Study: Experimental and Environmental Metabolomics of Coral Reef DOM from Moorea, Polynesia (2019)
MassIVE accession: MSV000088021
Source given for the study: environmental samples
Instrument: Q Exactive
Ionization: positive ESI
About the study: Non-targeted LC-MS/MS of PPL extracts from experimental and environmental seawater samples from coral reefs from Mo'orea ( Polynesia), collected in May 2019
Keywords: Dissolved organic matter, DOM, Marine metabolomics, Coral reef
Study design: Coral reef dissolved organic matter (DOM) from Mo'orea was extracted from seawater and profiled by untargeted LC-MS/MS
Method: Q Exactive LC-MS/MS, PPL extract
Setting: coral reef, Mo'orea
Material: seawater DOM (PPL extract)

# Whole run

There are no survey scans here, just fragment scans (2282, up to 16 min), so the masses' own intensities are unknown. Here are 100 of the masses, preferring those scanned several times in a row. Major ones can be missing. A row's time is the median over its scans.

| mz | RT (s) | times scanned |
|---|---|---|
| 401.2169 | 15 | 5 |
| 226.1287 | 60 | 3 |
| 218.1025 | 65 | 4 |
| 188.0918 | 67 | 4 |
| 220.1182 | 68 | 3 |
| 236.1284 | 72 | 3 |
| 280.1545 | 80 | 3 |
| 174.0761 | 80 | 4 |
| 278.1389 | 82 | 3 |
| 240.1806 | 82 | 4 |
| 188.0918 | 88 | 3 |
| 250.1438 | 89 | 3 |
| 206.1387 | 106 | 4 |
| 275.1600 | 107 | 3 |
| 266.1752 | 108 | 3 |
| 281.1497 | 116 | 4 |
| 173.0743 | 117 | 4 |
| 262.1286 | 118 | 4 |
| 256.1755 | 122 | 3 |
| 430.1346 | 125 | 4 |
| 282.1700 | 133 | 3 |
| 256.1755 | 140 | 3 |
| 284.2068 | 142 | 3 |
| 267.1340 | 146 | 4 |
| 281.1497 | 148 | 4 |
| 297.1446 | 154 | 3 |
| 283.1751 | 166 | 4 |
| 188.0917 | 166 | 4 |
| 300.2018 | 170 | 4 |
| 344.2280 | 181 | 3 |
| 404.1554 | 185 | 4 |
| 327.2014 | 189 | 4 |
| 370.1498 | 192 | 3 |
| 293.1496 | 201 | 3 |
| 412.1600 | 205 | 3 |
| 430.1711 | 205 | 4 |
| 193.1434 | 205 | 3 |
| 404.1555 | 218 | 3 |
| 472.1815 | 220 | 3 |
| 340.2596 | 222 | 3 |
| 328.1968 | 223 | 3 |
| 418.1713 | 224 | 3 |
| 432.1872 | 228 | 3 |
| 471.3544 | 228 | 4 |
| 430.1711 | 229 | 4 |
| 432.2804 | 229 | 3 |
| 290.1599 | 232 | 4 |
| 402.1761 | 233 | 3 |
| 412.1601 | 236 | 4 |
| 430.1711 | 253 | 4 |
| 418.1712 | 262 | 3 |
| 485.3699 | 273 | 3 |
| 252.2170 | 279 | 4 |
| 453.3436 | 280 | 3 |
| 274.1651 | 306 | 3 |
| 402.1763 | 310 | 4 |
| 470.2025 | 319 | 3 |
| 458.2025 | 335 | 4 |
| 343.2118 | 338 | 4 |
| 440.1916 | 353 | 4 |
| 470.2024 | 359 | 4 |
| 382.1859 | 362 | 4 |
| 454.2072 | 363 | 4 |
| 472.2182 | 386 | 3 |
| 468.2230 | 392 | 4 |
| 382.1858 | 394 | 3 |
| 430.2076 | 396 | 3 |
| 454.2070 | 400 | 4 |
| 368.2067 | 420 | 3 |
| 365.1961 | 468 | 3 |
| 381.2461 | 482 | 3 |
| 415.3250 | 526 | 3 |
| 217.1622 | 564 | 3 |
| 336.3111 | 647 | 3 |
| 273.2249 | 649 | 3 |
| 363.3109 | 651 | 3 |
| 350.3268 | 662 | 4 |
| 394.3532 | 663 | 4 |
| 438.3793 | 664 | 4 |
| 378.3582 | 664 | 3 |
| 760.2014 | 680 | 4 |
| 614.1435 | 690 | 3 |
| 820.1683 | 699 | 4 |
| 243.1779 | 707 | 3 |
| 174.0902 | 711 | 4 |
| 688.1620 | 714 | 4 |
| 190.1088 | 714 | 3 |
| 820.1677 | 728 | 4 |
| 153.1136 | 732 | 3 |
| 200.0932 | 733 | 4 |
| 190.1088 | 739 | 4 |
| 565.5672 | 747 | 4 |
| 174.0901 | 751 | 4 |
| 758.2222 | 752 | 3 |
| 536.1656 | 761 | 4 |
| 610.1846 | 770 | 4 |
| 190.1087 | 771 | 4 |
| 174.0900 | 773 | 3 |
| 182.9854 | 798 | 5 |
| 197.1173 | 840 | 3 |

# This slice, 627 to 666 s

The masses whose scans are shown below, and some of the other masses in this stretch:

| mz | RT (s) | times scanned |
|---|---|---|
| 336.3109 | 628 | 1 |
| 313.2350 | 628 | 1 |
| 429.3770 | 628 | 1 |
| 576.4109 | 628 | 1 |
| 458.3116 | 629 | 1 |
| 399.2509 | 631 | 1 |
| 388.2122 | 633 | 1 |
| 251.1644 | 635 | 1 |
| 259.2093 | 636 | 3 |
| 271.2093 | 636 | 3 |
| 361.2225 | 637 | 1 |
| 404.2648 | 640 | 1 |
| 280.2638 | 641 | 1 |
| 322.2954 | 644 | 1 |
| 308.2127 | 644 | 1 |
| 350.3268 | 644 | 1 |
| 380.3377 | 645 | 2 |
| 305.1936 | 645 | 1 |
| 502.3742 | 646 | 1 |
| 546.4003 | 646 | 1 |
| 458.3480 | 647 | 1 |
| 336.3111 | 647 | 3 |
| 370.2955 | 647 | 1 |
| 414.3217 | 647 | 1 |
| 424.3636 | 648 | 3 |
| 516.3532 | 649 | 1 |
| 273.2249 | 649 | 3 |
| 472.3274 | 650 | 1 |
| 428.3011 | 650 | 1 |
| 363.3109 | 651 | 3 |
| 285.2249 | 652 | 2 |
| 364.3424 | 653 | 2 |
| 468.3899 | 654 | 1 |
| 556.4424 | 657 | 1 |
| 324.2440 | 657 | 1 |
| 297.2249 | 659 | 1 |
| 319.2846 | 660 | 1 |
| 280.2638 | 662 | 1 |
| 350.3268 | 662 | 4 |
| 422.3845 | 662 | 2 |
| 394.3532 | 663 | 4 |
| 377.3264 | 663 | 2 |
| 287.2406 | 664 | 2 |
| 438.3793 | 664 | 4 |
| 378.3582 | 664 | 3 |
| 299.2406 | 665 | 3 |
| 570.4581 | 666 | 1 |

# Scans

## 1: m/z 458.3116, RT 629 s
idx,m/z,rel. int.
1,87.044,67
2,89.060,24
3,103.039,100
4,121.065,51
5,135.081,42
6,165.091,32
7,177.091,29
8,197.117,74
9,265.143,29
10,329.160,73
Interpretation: Ion C24H44NO7+, likely [M+NH4]+ of C24H40O7; structure open. (p = 0.82).
Peak assignments:
  87.044 C4H7O2+
  103.039 C4H7O3+
  121.065 C8H9O+
  135.081 C9H11O+
  165.091 C10H13O2+
  177.091 C11H13O2+
  197.117 C11H17O3+
  329.160 C16H25O7+
Possible structures for C24H40O7 [M+NH4]+ (probability):
  0.12 CC(C)(C)CC(C)(C)c1ccc(OCCOCCOCCOCCOCC(=O)O)cc1 (in silico)
  0.10 CCCCCC(C)(C)c1ccc(OCCOCCOCCOCCOCC(=O)O)cc1
  0.78 not listed

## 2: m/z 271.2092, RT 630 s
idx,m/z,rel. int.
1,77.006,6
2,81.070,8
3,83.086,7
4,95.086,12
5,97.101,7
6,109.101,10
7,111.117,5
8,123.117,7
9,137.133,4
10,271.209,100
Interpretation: Ion C16H31OS+, likely [M+H]+ of C16H30OS; structure open. (p = 0.88).
Peak assignments:
  77.006 C2H5OS+
  81.070 C6H9+
  83.086 C6H11+
  95.086 C7H11+
  97.101 C7H13+
  109.101 C8H13+
  111.117 C8H15+
  123.117 C9H15+
  137.133 C10H17+
  271.209 C16H31OS+ precursor

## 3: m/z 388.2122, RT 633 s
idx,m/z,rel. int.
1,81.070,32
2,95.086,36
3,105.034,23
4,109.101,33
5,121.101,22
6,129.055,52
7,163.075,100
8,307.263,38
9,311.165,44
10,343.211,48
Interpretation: Ion C22H30NO5+, likely [M+NH4]+ of C22H26O5; structure open. (p = 0.85).
Peak assignments:
  81.070 C6H9+
  95.086 C7H11+
  105.034 C7H5O+
  109.101 C8H13+
  121.101 C9H13+
  129.055 C6H9O3+
  163.075 C10H11O2+
  311.165 C20H23O3+

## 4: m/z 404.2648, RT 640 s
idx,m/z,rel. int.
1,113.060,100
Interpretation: Best ion formula, uncertain: C20H38NO7+. This scan alone may not settle the call. (p = 0.87).
Peak assignments:
  113.060 C6H9O2+

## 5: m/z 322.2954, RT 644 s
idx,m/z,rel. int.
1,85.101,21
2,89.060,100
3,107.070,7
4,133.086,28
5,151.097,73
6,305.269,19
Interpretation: Tentatively 2-[2-(2-undecoxyethoxy)ethoxy]ethanol, CCCCCCCCCCCOCCOCCOCCO or a related isomer (C17H36O4, [M+NH4]+). (p = 0.69).
Peak assignments:
  85.101 C6H13+
  107.070 C4H11O3+
  151.097 C6H15O4+
  305.269 C17H37O4+

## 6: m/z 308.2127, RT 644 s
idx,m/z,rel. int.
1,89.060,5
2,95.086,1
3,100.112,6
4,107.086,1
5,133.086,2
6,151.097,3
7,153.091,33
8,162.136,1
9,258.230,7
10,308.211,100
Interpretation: Small ions: 100.112 C6H14N+, 89.060 C4H9O2+.

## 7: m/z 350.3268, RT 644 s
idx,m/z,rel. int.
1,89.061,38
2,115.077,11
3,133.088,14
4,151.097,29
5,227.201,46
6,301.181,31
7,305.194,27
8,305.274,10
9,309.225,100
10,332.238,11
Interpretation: Composition C19H44NO4+; not identified further. This scan alone may not settle the call.

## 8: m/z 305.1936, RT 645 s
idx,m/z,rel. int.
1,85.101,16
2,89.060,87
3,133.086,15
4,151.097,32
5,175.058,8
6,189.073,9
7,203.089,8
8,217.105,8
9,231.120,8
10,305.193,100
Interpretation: Best ion formula, uncertain: C19H29OS+. This scan alone may not settle the call. Much of the strong signal is not assigned to this ion.

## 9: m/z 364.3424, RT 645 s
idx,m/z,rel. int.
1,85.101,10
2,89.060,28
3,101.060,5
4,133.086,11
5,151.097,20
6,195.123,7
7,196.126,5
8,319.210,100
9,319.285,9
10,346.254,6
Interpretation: Best ion formula, uncertain: C20H46NO4+.

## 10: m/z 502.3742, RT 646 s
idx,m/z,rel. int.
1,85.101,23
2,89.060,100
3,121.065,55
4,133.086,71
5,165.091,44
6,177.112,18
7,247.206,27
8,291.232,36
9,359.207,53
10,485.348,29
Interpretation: Ion C27H52NO7+, likely [M+NH4]+ of C27H48O7; structure open. (p = 1.00).
Peak assignments:
  85.101 C6H13+
  121.065 C8H9O+
  165.091 C10H13O2+
  247.206 C17H27O+
  359.207 C18H31O7+
  485.348 C27H49O7+
Possible structures for C27H48O7 [M+NH4]+ (probability):
  0.21 CCCCCCC(C)(C)c1ccc(OCCOCCOCCOCCOCCOCCO)cc1
  0.14 CCCCCCCCCc1ccc(OCCOCCOCCOCCOCCOCCO)cc1
  0.65 not listed

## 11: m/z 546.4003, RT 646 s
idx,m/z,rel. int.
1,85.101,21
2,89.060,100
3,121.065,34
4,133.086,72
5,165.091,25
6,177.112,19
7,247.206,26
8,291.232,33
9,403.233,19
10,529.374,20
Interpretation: Tentatively CCCCCCCCCc1ccc(OCCOCCOCCOCCOCCOCCOCCO)cc1 or a related isomer (C29H52O8, [M+NH4]+). (p = 0.52).
Peak assignments:
  85.101 C6H13+
  121.065 C8H9O+
  165.091 C10H13O2+
  247.206 C17H27O+
  291.232 C19H31O2+
  403.233 C20H35O8+
  529.374 C29H53O8+
Possible structures for C29H52O8 [M+NH4]+ (probability):
  0.22 CCCCCCCCCc1ccc(OCCOCCOCCOCCOCCOCCOCCO)cc1
  0.18 CCCCCCC(C)(C)c1ccc(OCCOCCOCCOCCOCCOCCOCCO)cc1
  0.60 not listed

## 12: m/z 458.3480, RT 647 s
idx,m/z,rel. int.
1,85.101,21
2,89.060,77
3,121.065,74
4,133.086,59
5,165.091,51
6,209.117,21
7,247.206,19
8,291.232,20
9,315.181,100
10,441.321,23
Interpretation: Ion C25H48NO6+, likely [M+NH4]+ of C25H44O6; structure open. (p = 1.00).
Peak assignments:
  85.101 C6H13+
  121.065 C8H9O+
  165.091 C10H13O2+
  209.117 C12H17O3+
  247.206 C17H27O+
  315.181 C16H27O6+
  441.321 C25H45O6+
Possible structures for C25H44O6 [M+NH4]+ (probability):
  0.28 CCCCCCC(C)(C)c1ccc(OCCOCCOCCOCCOCCO)cc1
  0.14 CCCCCCCCCc1ccc(OCCOCCOCCOCCOCCO)cc1
  0.58 not listed

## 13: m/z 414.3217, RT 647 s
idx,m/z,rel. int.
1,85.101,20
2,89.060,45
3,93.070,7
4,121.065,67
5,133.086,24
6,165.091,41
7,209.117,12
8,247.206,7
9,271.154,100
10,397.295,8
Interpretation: Ion C23H44NO5+, likely [M+NH4]+ of C23H40O5; structure open. (p = 1.00).
Peak assignments:
  85.101 C6H13+
  93.070 C7H9+
  121.065 C8H9O+
  165.091 C10H13O2+
  209.117 C12H17O3+
  271.154 C14H23O5+
  397.295 C23H41O5+

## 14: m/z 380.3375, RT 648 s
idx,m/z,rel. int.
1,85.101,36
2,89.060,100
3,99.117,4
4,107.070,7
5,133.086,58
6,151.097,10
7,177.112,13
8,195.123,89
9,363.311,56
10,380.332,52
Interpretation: Neutral losses: NH3 to 363.311. Small ions: 151.097 C6H15O4+, 133.086 C6H13O3+, 107.070 C4H11O3+, 89.060 C4H9O2+, 85.101 C6H13+. Commonly read as 133.086 (polyethylene glycol unit), 89.060 (polyethylene glycol unit), though other structures fit.

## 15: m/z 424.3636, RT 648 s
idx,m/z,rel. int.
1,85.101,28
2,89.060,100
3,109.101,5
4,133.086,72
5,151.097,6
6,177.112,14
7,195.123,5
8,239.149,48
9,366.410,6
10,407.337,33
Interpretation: [M+NH4]+ of C22H46O6; probably Laureth-5, CCCCCCCCCCCCOCCOCCOCCOCCOCCO or a near isomer. (p = 0.81).
Peak assignments:
  85.101 C6H13+
  109.101 C8H13+
  151.097 C6H15O4+
  195.123 C8H19O5+
  239.149 C10H23O6+
  407.337 C22H47O6+

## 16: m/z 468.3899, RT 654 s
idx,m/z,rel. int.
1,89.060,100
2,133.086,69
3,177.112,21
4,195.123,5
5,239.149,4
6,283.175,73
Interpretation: Ion C24H54NO7+, likely [M+NH4]+ of C24H50O7; structure open. (p = 0.84).
Peak assignments:
  195.123 C8H19O5+
  239.149 C10H23O6+
  283.175 C12H27O7+
Possible structures for C24H50O7 [M+NH4]+ (probability):
  0.38 Hexaethylene glycol monododecyl ether, CCCCCCCCCCCCOCCOCCOCCOCCOCCOCCO
  0.05 CCCCCCCCCCC(C)OCCOCCOCCOCCOCCOCCO (in silico)
  0.57 not listed

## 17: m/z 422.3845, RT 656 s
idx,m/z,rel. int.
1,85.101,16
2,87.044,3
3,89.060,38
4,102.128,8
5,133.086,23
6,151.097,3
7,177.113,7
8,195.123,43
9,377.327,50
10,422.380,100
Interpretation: Neutral losses: C2H7N to 377.327. Small ions: 151.097 C6H15O4+, 133.086 C6H13O3+, 102.128 C6H16N+, 89.060 C4H9O2+, 87.044 C4H7O2+, 85.101 C6H13+. Commonly read as 133.086 (polyethylene glycol unit), 89.060 (polyethylene glycol unit), though other structures fit.

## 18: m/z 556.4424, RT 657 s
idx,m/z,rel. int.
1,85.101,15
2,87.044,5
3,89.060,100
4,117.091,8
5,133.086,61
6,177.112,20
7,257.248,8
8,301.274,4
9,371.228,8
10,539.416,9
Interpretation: Tentatively Octaethylene glycol monododecyl ether, CCCCCCCCCCCCOCCOCCOCCOCCOCCOCCOCCOCCO or a related isomer (C28H58O9, [M+NH4]+). (p = 0.58). Likely class: Organooxygen compounds.
Peak assignments:
  85.101 C6H13+
  87.044 C4H7O2+
  89.060 C4H9O2+
  117.091 C6H13O2+
  133.086 C6H13O3+
  177.112 C8H17O4+
  257.248 C16H33O2+
  301.274 C18H37O3+
  371.228 C16H35O9+
  539.416 C28H59O9+

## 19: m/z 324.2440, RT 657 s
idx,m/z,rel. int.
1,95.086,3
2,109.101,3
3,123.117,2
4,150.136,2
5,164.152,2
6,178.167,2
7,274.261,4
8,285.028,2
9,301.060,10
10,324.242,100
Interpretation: Small ions: 123.117 C9H15+, 109.101 C8H13+, 95.086 C7H11+.

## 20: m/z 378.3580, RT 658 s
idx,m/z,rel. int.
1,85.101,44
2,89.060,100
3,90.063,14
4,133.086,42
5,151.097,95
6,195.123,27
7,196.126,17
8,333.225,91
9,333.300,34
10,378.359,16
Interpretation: Tentatively 2-[2-(2-pentadecoxyethoxy)ethoxy]ethanol, CCCCCCCCCCCCCCCOCCOCCOCCO or a related isomer (C21H44O4, [M+NH4]+). (p = 0.51).
Peak assignments:
  85.101 C6H13+
  151.097 C6H15O4+
  333.300 C19H41O4+
  378.359 C21H48NO4+ precursor
Possible structures for C21H44O4 [M+NH4]+ (probability):
  0.23 2-[2-(2-pentadecoxyethoxy)ethoxy]ethanol, CCCCCCCCCCCCCCCOCCOCCOCCO
  0.77 not listed

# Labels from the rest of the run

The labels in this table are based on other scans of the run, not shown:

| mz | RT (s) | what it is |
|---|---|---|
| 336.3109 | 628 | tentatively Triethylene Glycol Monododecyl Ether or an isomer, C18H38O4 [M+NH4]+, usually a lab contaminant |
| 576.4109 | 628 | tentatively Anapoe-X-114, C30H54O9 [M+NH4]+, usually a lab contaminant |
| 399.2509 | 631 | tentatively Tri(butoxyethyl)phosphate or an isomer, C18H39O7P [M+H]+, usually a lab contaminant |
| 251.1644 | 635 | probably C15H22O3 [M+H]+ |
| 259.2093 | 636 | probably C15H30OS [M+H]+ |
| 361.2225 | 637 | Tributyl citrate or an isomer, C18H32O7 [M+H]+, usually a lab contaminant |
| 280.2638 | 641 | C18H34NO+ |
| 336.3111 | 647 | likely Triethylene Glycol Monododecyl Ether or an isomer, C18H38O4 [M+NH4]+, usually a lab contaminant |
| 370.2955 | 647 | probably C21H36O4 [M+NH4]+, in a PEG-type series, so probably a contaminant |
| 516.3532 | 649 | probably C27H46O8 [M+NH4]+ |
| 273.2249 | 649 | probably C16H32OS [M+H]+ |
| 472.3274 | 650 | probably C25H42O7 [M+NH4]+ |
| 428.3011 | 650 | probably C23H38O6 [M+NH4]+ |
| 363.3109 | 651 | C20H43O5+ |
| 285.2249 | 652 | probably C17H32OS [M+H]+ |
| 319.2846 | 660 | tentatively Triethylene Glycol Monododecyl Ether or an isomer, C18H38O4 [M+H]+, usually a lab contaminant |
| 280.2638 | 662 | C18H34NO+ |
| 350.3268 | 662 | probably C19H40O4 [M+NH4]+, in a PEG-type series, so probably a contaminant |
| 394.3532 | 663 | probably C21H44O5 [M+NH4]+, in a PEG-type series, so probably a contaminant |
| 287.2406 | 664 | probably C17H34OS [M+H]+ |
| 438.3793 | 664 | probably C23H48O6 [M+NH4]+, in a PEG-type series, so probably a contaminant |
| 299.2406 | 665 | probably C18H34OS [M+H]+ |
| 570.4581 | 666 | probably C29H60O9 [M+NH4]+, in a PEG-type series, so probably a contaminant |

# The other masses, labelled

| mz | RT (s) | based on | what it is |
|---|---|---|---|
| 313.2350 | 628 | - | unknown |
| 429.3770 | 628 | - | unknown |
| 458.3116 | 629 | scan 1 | probably C24H40O7 [M+NH4]+ |
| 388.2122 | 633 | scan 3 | probably C22H26O5 [M+NH4]+ |
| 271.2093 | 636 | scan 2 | probably C16H30OS [M+H]+ |
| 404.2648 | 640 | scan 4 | tentatively C20H38NO7+ |
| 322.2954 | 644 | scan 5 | tentatively 2-[2-(2-undecoxyethoxy)ethoxy]ethanol or an isomer, C17H36O4 [M+NH4]+, usually a lab contaminant |
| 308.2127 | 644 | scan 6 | unknown |
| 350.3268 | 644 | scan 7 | probably C19H44NO4+, in a PEG-type series, so probably a contaminant |
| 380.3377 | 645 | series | probably an ethoxylated polymer, one of a series with steps of C2H4O |
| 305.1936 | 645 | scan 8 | tentatively C19H29OS+ (the spectrum may be mixed) |
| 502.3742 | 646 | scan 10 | probably C27H48O7 [M+NH4]+, in a PEG-type series, so probably a contaminant |
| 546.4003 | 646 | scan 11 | tentatively CCCCCCCCCc1ccc(OCCOCCOCCOCCOCCOCCOCCO)cc1 or an isomer, C29H52O8 [M+NH4]+, usually a lab contaminant |
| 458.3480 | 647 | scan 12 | probably C25H44O6 [M+NH4]+, in a PEG-type series, so probably a contaminant |
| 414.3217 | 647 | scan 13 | probably C23H40O5 [M+NH4]+, in a PEG-type series, so probably a contaminant |
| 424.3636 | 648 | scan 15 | likely Laureth-5 or an isomer, C22H46O6 [M+NH4]+, usually a lab contaminant |
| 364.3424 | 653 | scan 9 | tentatively C20H46NO4+ |
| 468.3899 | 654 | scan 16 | probably C24H50O7 [M+NH4]+, in a PEG-type series, so probably a contaminant |
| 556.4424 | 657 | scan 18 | tentatively Octaethylene glycol monododecyl ether or an isomer, C28H58O9 [M+NH4]+, usually a lab contaminant |
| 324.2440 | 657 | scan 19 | unknown |
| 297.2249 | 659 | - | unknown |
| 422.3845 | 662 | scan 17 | unknown |
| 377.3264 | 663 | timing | probably [M+H]+ of the molecule that gives 394.3532 (C21H44O5), in a PEG-type series, so probably a contaminant |
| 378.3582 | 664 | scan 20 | tentatively 2-[2-(2-pentadecoxyethoxy)ethoxy]ethanol or an isomer, C21H44O4 [M+NH4]+, usually a lab contaminant |

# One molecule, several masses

- At 663 s, 2 masses probably come from one molecule, C21H44O5, in a PEG-type series, so probably a contaminant: 394.3532 [M+NH4]+ and 377.3264 [M+H]+.